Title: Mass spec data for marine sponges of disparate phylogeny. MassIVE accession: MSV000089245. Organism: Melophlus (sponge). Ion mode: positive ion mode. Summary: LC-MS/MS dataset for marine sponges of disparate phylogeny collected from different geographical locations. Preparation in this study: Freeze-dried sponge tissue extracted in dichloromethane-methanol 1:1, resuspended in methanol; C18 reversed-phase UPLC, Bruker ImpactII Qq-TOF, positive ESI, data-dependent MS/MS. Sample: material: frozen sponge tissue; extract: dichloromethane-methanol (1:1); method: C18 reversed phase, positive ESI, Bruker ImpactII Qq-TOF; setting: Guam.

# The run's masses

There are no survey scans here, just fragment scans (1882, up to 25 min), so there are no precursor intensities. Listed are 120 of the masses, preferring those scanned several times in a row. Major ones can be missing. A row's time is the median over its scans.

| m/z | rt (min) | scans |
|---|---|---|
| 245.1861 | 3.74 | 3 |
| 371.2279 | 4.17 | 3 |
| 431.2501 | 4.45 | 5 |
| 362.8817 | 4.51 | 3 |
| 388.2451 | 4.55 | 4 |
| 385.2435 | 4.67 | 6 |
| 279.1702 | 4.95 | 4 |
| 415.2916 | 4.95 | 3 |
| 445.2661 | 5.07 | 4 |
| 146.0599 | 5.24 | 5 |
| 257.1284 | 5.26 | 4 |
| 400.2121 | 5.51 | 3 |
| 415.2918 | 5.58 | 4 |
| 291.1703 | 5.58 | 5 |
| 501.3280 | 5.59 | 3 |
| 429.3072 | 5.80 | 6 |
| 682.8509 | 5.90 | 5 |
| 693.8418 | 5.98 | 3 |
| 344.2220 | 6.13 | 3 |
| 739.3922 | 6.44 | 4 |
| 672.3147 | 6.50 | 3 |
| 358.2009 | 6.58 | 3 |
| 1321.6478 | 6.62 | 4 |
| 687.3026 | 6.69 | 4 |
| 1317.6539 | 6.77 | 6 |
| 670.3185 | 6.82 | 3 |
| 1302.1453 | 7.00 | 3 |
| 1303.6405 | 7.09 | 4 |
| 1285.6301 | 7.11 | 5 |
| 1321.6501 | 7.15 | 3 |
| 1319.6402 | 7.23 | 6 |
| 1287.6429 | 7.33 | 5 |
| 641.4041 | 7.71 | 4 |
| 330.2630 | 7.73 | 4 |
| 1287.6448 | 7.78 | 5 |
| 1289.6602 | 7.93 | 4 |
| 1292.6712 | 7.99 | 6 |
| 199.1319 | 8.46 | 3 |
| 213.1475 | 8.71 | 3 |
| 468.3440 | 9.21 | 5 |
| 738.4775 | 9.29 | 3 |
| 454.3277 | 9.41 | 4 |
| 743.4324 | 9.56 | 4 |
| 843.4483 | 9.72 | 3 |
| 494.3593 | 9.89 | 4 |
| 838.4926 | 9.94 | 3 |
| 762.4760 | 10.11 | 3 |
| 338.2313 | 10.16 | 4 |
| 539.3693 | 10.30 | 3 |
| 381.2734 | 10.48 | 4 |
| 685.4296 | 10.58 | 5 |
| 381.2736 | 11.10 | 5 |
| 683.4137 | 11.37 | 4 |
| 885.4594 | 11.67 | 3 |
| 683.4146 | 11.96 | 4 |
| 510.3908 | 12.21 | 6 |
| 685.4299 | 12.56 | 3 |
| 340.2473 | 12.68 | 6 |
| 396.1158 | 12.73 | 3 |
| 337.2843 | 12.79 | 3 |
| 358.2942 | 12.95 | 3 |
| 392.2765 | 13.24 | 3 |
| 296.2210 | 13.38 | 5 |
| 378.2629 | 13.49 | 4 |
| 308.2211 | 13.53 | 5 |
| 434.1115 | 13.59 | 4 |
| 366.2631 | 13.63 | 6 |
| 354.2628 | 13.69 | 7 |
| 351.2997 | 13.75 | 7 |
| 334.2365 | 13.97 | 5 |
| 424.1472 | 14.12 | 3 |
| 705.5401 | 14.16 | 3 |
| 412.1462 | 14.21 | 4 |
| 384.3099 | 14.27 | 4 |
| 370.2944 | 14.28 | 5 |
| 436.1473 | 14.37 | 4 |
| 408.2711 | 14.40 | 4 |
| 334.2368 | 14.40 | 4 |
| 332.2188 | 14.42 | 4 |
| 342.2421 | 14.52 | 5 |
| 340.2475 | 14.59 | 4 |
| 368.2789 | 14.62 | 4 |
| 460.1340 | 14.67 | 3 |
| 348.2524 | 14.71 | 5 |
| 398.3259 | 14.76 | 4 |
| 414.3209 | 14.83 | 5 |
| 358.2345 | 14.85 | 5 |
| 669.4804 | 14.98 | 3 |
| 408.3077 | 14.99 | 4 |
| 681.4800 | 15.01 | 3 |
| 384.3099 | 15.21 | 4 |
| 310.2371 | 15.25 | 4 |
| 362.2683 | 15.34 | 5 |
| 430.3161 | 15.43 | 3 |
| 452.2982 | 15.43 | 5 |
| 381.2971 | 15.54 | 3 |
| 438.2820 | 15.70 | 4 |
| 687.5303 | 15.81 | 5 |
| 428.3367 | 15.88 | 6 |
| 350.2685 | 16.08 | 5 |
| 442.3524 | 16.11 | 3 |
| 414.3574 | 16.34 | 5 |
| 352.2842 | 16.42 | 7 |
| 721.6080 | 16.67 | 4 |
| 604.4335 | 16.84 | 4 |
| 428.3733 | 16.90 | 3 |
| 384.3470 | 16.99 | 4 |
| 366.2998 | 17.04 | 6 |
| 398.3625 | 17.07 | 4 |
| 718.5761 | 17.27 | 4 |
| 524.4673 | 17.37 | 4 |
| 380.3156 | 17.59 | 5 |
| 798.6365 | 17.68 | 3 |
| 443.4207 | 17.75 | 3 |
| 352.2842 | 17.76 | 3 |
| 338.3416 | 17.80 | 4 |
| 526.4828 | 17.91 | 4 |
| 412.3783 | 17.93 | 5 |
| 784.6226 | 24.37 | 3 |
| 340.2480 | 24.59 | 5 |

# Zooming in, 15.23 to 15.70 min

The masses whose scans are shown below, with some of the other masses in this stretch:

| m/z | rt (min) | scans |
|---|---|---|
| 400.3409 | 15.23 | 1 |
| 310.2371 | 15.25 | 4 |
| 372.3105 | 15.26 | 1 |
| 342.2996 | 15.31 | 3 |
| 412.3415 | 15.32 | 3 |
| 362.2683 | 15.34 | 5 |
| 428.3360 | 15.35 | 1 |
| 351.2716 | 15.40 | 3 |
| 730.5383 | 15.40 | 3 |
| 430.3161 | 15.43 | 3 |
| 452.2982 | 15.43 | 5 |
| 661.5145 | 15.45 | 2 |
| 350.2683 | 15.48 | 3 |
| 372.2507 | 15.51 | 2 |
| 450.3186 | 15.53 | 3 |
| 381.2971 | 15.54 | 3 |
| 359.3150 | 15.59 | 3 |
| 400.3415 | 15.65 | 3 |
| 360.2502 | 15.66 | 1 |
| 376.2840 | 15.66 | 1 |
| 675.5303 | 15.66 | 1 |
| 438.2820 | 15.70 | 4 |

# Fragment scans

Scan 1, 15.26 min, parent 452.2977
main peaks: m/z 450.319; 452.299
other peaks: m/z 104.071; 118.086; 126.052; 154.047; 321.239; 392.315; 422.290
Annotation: The ion is C23H43NNaO6+. This ion alone may not settle the call.

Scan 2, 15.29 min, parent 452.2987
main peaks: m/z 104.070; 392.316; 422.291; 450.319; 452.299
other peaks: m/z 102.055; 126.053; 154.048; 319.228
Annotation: Ion formula probably C23H43NNaO6+. This ion alone may not settle the call.

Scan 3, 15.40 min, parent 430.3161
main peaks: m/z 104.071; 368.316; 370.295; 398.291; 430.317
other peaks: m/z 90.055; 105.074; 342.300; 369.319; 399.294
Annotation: Ion formula probably C23H44NO6+. (p = 0.75).
Fragment ions:
- m/z 430.317 precursor
- m/z 398.291 C22H40NO5+ loss of CH4O
- m/z 370.295 C21H40NO4+ loss of C2H4O2
- m/z 368.316 C22H42NO3+ loss of CH2O3
- m/z 342.300 C20H40NO3+ loss of C3H4O3
- m/z 104.071 C4H10NO2+
- m/z 90.055 C3H8NO2+

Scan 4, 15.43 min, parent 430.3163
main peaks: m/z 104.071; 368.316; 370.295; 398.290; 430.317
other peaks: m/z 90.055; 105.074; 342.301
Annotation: Ion formula probably C23H44NO6+. (p = 0.75).
Fragment ions:
- m/z 430.317 precursor
- m/z 398.290 C22H40NO5+ loss of CH4O
- m/z 370.295 C21H40NO4+ loss of C2H4O2
- m/z 368.316 C22H42NO3+ loss of CH2O3
- m/z 342.301 C20H40NO3+ loss of C3H4O3
- m/z 104.071 C4H10NO2+
- m/z 90.055 C3H8NO2+

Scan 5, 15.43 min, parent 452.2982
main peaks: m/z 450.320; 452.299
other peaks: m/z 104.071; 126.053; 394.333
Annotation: Ion formula probably C23H43NNaO6+. This ion alone may not settle the call.

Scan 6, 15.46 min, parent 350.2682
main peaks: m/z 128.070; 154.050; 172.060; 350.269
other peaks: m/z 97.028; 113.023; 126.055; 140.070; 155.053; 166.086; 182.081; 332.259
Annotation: Likely formula C21H35NO3 ([M+H]+, ion C21H36NO3+). (p = 0.77).
Fragment ions:
- m/z 350.269 precursor
- m/z 332.259 C21H34NO2+ loss of H2O
- m/z 182.081 C9H12NO3+ loss of C12H24
- m/z 166.086 C9H12NO2+ loss of C12H24O
- m/z 154.050 C7H8NO3+ loss of C14H28
- m/z 140.070 C7H10NO2+
- m/z 128.070 C6H10NO2+
- m/z 126.055 C6H8NO2+
- m/z 113.023 C5H5O3+
- m/z 97.028 C5H5O2+

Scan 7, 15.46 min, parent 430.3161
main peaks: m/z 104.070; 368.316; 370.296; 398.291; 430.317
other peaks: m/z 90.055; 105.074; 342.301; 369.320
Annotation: Ion formula probably C23H44NO6+. (p = 0.75).
Fragment ions:
- m/z 430.317 precursor
- m/z 398.291 C22H40NO5+ loss of CH4O
- m/z 370.296 C21H40NO4+ loss of C2H4O2
- m/z 368.316 C22H42NO3+ loss of CH2O3
- m/z 342.301 C20H40NO3+ loss of C3H4O3
- m/z 104.070 C4H10NO2+
- m/z 90.055 C3H8NO2+

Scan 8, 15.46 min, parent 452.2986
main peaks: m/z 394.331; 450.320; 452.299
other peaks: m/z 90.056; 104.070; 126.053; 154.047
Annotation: Ion formula probably C23H43NNaO6+. This ion alone may not settle the call.

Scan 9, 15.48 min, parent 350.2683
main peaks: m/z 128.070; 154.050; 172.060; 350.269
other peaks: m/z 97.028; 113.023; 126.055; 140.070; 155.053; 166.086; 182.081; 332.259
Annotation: Likely formula C21H35NO3 ([M+H]+, ion C21H36NO3+). (p = 0.77).
Fragment ions:
- m/z 350.269 precursor
- m/z 332.259 C21H34NO2+ loss of H2O
- m/z 182.081 C9H12NO3+ loss of C12H24
- m/z 166.086 C9H12NO2+ loss of C12H24O
- m/z 154.050 C7H8NO3+ loss of C14H28
- m/z 140.070 C7H10NO2+
- m/z 128.070 C6H10NO2+
- m/z 126.055 C6H8NO2+
- m/z 113.023 C5H5O3+
- m/z 97.028 C5H5O2+

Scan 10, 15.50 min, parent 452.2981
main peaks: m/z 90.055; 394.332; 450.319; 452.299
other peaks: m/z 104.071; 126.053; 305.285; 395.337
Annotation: Ion formula probably C23H43NNaO6+. This ion alone may not settle the call.

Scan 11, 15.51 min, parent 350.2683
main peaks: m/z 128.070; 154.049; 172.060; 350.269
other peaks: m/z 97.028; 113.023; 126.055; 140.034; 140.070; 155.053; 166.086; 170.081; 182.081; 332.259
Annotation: Likely formula C21H35NO3 ([M+H]+, ion C21H36NO3+). (p = 0.77).
Fragment ions:
- m/z 350.269 precursor
- m/z 332.259 C21H34NO2+ loss of H2O
- m/z 182.081 C9H12NO3+ loss of C12H24
- m/z 170.081 C8H12NO3+ loss of C13H24
- m/z 166.086 C9H12NO2+ loss of C12H24O
- m/z 154.049 C7H8NO3+ loss of C14H28
- m/z 140.070 C7H10NO2+
- m/z 140.034 C6H6NO3+
- m/z 128.070 C6H10NO2+
- m/z 126.055 C6H8NO2+
- m/z 113.023 C5H5O3+
- m/z 97.028 C5H5O2+

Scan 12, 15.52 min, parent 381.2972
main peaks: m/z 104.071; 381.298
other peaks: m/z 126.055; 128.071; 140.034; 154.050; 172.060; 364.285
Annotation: The ion is C21H42NaO4+. This ion alone may not settle the call.

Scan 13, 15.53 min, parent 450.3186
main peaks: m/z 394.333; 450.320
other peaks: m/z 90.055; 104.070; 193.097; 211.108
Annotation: Small ions: 104.070 C4H10NO2+, 90.055 C3H8NO2+.

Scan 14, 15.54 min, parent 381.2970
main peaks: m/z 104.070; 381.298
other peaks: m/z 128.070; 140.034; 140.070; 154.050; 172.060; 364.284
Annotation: The ion is C21H42NaO4+. This ion alone may not settle the call.

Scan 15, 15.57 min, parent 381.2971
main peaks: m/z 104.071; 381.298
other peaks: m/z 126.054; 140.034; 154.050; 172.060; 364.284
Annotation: The ion is C21H42NaO4+. This ion alone may not settle the call.

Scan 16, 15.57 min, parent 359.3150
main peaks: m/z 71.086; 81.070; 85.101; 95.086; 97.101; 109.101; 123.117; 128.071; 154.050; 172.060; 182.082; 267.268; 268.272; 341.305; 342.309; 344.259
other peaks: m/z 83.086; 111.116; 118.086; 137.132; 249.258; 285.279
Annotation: Tentatively the lipid MG 18:0 (C21H42O4, [M+H]+). (p = 0.58).
Fragment ions:
- m/z 341.305 C21H41O3+ loss of H2O
- m/z 285.279 C18H37O2+ loss of C3H6O2
- m/z 267.268 C18H35O+ loss of C3H8O3
- m/z 249.258 C18H33+
- m/z 137.132 C10H17+
- m/z 123.117 C9H15+
- m/z 111.116 C8H15+
- m/z 109.101 C8H13+
- m/z 97.101 C7H13+
- m/z 95.086 C7H11+
- m/z 85.101 C6H13+
- m/z 83.086 C6H11+
- m/z 81.070 C6H9+
- m/z 71.086 C5H11+

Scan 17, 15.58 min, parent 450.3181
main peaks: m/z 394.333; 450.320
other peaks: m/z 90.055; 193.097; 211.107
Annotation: Ion formula probably C24H45NNaO5+. This ion alone may not settle the call. (p = 0.85).
Fragment ions:
- m/z 450.320 precursor
- m/z 90.055 C3H8NO2+

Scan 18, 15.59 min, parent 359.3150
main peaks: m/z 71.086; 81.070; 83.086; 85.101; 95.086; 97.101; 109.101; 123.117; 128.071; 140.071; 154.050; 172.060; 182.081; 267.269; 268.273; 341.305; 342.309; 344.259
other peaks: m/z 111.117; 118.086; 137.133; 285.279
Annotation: Likely the lipid MG 18:0 (C21H42O4, [M+H]+). (p = 0.75).
Fragment ions:
- m/z 341.305 C21H41O3+ loss of H2O
- m/z 285.279 C18H37O2+ loss of C3H6O2
- m/z 267.269 C18H35O+ loss of C3H8O3
- m/z 137.133 C10H17+
- m/z 123.117 C9H15+
- m/z 111.117 C8H15+
- m/z 109.101 C8H13+
- m/z 97.101 C7H13+
- m/z 95.086 C7H11+
- m/z 85.101 C6H13+
- m/z 83.086 C6H11+
- m/z 81.070 C6H9+
- m/z 71.086 C5H11+

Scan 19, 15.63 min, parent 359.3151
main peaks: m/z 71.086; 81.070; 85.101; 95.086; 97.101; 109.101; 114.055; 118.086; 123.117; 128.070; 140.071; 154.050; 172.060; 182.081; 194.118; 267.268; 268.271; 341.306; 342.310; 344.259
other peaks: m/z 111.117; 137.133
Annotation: Tentatively the lipid MG 18:0 (C21H42O4, [M+H]+). (p = 0.53).
Fragment ions:
- m/z 341.306 C21H41O3+ loss of H2O
- m/z 267.268 C18H35O+ loss of C3H8O3
- m/z 137.133 C10H17+
- m/z 123.117 C9H15+
- m/z 111.117 C8H15+
- m/z 109.101 C8H13+
- m/z 97.101 C7H13+
- m/z 95.086 C7H11+
- m/z 85.101 C6H13+
- m/z 81.070 C6H9+
- m/z 71.086 C5H11+

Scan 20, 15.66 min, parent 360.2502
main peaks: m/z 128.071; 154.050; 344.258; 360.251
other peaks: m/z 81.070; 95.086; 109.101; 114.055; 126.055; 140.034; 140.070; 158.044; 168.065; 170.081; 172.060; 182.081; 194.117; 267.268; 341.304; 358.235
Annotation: The ion is C20H35NNaO3+. This ion alone may not settle the call. (p = 0.92).
Fragment ions:
- m/z 360.251 precursor
- m/z 267.268 C18H35O+ loss of C2NNaO2
- m/z 194.117 C11H16NO2+ loss of C9H19NaO
- m/z 182.081 C9H12NO3+ loss of C11H23Na
- m/z 170.081 C8H12NO3+ loss of C12H23Na
- m/z 168.065 C8H10NO3+ loss of C12H25Na
- m/z 154.050 C7H8NO3+
- m/z 140.070 C7H10NO2+
- m/z 140.034 C6H6NO3+
- m/z 128.071 C6H10NO2+
- m/z 126.055 C6H8NO2+
- m/z 114.055 C5H8NO2+
- m/z 109.101 C8H13+
- m/z 95.086 C7H11+
- m/z 81.070 C6H9+

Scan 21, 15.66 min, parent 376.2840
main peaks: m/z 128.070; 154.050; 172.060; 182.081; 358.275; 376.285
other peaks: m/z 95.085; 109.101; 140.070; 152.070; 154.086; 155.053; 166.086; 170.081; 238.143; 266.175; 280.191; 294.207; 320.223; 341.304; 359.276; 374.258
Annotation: Ion formula probably C23H38NO3+. (p = 0.84).
Fragment ions:
- m/z 376.285 precursor
- m/z 358.275 C23H36NO2+ loss of H2O
- m/z 320.223 C19H30NO3+ loss of C4H8
- m/z 294.207 C17H28NO3+ loss of C6H10
- m/z 280.191 C16H26NO3+ loss of C7H12
- m/z 266.175 C15H24NO3+ loss of C8H14
- m/z 238.143 C13H20NO3+ loss of C10H18
- m/z 182.081 C9H12NO3+ loss of C14H26
- m/z 170.081 C8H12NO3+
- m/z 166.086 C9H12NO2+
- m/z 154.086 C8H12NO2+
- m/z 154.050 C7H8NO3+
- m/z 152.070 C8H10NO2+
- m/z 140.070 C7H10NO2+
- m/z 128.070 C6H10NO2+
- m/z 109.101 C8H13+
- m/z 95.085 C7H11+

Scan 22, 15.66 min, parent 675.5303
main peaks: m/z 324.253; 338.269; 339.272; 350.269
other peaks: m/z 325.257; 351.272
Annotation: The ion at 338.269 would be the monomer if this is a proton-bound dimer. Formula candidates: C37H75N2O6S+ 0.19.

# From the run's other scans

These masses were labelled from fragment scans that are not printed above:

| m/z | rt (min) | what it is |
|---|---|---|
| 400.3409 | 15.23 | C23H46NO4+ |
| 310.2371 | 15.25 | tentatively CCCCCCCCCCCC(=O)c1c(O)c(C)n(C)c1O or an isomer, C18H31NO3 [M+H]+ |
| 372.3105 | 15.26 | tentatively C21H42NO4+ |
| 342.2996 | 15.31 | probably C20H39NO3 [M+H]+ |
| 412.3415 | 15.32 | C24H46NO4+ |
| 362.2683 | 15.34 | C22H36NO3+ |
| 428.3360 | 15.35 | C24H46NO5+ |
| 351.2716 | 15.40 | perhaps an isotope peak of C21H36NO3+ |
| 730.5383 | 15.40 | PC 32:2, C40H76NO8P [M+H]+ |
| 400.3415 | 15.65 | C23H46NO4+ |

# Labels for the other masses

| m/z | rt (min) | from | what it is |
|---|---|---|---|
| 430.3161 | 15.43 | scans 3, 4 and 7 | tentatively C23H44NO6+ |
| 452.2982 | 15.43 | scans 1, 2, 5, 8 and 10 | probably C23H43NNaO6+ |
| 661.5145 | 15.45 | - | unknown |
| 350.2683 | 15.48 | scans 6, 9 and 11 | probably C21H35NO3 [M+H]+ |
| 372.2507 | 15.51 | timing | probably [M+Na]+ of the molecule that gives 350.2683 (C21H35NO3) |
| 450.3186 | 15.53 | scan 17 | tentatively C24H45NNaO5+ |
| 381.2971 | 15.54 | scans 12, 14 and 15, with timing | probably [M+Na]+ of the molecule that gives 359.3150 (likely MG 18:0) |
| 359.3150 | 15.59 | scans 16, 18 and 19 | likely MG 18:0, C21H42O4 [M+H]+ |
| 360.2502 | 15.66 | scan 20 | probably C20H35NNaO3+ |
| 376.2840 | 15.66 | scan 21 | tentatively C23H38NO3+ |
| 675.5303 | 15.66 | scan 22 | unknown |
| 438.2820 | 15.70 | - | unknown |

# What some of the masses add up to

- At 15.48 min, 2 masses probably come from one molecule, C21H35NO3: 350.2683 [M+H]+ and 372.2507 [M+Na]+.
- At 15.59 min, 2 masses probably come from one molecule, likely MG 18:0 (C21H42O4): 359.3150 [M+H]+ and 381.2971 [M+Na]+.